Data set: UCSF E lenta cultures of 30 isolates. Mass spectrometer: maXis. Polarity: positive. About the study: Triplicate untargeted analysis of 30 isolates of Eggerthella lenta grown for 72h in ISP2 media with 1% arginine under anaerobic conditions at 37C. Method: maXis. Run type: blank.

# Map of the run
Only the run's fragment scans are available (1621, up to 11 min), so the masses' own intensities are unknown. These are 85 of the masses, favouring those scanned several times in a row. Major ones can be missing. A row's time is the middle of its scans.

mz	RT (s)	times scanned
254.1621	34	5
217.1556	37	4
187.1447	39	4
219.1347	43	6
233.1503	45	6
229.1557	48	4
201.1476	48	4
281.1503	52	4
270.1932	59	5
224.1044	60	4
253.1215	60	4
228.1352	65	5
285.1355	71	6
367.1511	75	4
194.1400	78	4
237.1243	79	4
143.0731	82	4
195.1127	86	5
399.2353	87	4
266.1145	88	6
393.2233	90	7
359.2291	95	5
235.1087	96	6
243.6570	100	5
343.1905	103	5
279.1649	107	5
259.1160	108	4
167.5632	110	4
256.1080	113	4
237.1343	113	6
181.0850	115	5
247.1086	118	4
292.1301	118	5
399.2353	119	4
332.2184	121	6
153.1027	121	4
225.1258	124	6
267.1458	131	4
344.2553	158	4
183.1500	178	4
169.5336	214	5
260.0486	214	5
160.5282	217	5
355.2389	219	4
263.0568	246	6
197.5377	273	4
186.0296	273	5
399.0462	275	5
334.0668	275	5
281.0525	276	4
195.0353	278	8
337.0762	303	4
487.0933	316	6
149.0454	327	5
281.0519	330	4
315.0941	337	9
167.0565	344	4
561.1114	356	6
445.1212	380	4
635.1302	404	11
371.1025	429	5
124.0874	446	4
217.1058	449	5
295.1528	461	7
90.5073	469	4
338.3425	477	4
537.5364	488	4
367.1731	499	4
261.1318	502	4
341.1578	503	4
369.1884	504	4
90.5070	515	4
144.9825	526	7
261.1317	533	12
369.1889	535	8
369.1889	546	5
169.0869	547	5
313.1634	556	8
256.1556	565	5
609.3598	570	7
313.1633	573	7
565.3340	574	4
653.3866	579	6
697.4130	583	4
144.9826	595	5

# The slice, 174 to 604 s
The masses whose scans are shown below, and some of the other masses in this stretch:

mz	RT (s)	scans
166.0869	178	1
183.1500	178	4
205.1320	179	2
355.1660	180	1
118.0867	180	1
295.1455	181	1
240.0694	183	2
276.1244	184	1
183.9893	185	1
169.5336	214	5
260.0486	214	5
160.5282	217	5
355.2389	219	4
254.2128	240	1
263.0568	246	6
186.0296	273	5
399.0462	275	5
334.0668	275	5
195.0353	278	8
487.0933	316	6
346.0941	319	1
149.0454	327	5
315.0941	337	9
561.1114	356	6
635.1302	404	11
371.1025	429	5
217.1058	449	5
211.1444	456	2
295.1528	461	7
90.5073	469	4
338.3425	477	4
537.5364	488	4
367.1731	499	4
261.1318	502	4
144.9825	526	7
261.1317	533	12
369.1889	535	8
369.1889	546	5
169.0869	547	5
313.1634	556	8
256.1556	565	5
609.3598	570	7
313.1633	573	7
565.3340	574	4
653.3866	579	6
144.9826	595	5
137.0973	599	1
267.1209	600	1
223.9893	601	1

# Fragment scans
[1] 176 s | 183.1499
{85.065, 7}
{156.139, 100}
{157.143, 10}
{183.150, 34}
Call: Likely formula C10H18N2O ([M+H]+, ion C10H19N2O+).
Peak formulas, by exact mass:
- m/z 85.065 C5H9O+
- m/z 156.139 C9H18NO+
- m/z 183.150 precursor

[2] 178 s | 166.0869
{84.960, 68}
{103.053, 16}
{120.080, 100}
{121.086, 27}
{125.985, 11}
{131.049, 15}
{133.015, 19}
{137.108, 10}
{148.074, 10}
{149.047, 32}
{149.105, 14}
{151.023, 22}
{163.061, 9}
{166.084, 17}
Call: The ion is C9H12NO2+. Possibly formed in the source. Some main peaks are unassigned, so the spectrum may be mixed.

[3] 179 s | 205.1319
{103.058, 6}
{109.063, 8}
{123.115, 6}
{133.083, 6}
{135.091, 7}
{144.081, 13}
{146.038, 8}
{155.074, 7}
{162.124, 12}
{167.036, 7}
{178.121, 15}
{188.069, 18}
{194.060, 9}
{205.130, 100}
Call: Elutes with scan 1, and the two masses fit one molecule, C10H18N2O, as [M+H]+ there and [M+Na]+ here. Without that clue: Precursor loses HCN to 178.121. By mass alone: 144.081 C10H10N+.

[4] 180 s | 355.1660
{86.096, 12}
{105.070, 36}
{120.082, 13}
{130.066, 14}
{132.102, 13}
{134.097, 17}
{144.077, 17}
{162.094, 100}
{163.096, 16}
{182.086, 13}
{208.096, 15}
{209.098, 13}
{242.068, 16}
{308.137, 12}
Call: Best ion formula, uncertain: C20H23N2O4+.

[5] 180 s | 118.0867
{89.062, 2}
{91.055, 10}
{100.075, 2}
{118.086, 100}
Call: The ion is C5H12NO2+.

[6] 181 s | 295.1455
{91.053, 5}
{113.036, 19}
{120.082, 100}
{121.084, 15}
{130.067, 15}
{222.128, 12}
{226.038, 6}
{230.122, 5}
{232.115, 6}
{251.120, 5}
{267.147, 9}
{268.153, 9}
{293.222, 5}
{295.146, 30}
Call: Best ion formula, uncertain: C18H19N2O2+.
Peak formulas, by exact mass:
- m/z 120.082 C8H10N+
- m/z 222.128 C16H16N+
- m/z 251.120 C16H15N2O+
- m/z 295.146 precursor

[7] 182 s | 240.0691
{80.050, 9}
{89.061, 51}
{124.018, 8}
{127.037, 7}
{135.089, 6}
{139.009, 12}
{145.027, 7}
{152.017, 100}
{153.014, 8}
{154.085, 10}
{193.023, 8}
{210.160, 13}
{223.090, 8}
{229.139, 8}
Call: Best ion formula, uncertain: C11H14NO3S+.
Peak formulas, by exact mass:
- m/z 80.050 C5H6N+
- m/z 139.009 C6H5NOS+•
- m/z 152.017 C7H6NOS+

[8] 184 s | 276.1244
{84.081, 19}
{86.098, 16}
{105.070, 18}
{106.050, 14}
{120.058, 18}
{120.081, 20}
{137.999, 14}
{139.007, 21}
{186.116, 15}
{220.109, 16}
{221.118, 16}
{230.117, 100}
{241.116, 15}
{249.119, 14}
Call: Likely formula C15H17NO4 ([M+H]+, ion C15H18NO4+).

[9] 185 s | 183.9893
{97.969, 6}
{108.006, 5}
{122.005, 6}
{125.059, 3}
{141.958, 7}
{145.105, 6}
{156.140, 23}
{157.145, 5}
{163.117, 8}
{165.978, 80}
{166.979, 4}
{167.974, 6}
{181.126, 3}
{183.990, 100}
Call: Best ion formula, uncertain: C7H6NOS2+. This spectrum alone may not be enough to confirm it.
Structure candidates for C7H5NOS2 [M+H]+, most likely first:
- 2-hydroxysulfanyl-1,3-benzothiazole, OSc1nc2ccccc2s1: 0.42
- not listed: 0.58
Peak formulas, by exact mass:
- m/z 165.978 C7H4NS2+
- m/z 183.990 precursor

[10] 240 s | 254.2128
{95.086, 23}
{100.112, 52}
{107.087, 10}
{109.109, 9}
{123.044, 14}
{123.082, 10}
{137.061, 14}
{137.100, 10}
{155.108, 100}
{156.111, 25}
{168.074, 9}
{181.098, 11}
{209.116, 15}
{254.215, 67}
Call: By mass alone: 123.082 C8H11O+, 100.112 C6H14N+, 95.086 C7H11+.

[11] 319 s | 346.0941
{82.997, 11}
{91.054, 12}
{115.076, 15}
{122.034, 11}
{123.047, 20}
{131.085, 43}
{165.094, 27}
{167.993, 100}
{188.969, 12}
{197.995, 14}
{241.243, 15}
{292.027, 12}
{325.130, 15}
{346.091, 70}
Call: By mass alone: 131.085 C10H11+, 91.054 C7H7+.

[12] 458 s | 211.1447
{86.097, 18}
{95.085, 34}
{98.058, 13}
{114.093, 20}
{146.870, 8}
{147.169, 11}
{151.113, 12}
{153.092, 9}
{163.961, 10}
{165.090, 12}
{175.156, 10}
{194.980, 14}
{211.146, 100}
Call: The ion is C11H19N2O2+.
Peak formulas, by exact mass:
- m/z 86.097 C5H12N+
- m/z 95.085 C7H11+
- m/z 114.093 C6H12NO+
- m/z 151.113 C10H15O+
- m/z 153.092 C9H13O2+
- m/z 211.146 precursor

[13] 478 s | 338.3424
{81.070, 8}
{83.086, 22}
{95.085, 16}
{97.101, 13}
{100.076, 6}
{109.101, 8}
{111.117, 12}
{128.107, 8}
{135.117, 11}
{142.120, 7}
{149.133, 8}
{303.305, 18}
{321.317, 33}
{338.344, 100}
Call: Likely formula C22H43NO ([M+H]+, ion C22H44NO+).
Peak formulas, by exact mass:
- m/z 81.070 C6H9+
- m/z 83.086 C6H11+
- m/z 97.101 C7H13+
- m/z 100.076 C5H10NO+
- m/z 109.101 C8H13+
- m/z 111.117 C8H15+
- m/z 128.107 C7H14NO+
- m/z 135.117 C10H15+
- m/z 149.133 C11H17+
- m/z 303.305 C22H39+
- m/z 321.317 C22H41O+
- m/z 338.344 precursor

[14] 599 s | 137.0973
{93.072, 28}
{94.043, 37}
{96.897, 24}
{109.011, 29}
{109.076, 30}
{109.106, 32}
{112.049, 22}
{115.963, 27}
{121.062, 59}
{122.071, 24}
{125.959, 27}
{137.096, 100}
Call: Best ion formula, uncertain: C9H13O+. Possibly formed in the source.

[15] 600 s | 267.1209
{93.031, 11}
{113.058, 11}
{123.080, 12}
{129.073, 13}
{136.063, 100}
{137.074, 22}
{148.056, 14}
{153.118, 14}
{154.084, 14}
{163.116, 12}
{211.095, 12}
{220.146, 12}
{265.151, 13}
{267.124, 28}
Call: Best ion formula, uncertain: C10H15N6O3+. This scan alone may not settle the call.

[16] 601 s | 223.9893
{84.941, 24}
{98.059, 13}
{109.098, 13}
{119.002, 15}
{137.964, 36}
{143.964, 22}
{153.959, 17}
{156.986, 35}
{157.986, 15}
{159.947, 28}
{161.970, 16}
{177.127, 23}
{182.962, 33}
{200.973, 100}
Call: Reads as inorganic or metal-containing ion.

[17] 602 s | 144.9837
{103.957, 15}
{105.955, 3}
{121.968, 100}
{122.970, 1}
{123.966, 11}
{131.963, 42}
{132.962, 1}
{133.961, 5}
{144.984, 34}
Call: Best ion formula, uncertain: C5H2N2NaS+. This spectrum alone may not be enough to confirm it. Some main peaks are unassigned, so the spectrum may be mixed.

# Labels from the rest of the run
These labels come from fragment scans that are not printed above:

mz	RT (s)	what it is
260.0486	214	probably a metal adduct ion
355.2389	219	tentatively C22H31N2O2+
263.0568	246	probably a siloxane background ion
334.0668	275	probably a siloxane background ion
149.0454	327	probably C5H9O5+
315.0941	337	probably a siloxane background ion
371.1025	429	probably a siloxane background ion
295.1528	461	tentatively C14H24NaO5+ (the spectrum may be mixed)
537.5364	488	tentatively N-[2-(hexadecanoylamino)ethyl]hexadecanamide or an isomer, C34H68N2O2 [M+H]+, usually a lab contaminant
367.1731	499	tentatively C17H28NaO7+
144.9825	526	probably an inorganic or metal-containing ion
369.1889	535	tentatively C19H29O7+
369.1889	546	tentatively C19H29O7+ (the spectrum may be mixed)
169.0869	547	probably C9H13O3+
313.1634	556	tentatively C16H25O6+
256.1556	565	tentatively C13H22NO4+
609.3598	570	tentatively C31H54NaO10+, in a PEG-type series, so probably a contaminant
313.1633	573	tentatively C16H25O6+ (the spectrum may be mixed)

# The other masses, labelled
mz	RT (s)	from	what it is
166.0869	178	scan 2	probably C9H12NO2+ (the spectrum may be mixed)
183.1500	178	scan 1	probably C10H18N2O [M+H]+
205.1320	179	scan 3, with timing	probably [M+Na]+ of the molecule that gives 183.1500 (C10H18N2O)
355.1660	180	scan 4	tentatively C20H23N2O4+
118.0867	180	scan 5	probably C5H12NO2+
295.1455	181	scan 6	tentatively C18H19N2O2+
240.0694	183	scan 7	tentatively C11H14NO3S+
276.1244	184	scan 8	probably C15H17NO4 [M+H]+
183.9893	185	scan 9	tentatively C7H6NOS2+
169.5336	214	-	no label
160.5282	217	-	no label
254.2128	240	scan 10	no label
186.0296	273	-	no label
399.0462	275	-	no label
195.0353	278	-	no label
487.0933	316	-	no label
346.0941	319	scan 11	no label
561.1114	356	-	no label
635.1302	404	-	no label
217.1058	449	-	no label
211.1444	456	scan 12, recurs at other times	C11H19N2O2+ (perhaps background, or a peak's tail)
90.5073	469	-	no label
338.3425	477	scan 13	probably C22H43NO [M+H]+
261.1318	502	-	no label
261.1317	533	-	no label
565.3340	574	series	probably an ethoxylated polymer, in a series with steps of C2H4O
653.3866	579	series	probably an ethoxylated polymer, in a series with steps of C2H4O
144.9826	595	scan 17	tentatively C5H2N2NaS+ (the spectrum may be mixed)
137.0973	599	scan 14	tentatively C9H13O+
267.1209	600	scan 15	tentatively C10H15N6O3+
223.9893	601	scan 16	probably an inorganic or metal-containing ion

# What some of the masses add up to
- At 178 s, 2 masses probably come from one molecule, C10H18N2O: 183.1500 [M+H]+ and 205.1320 [M+Na]+.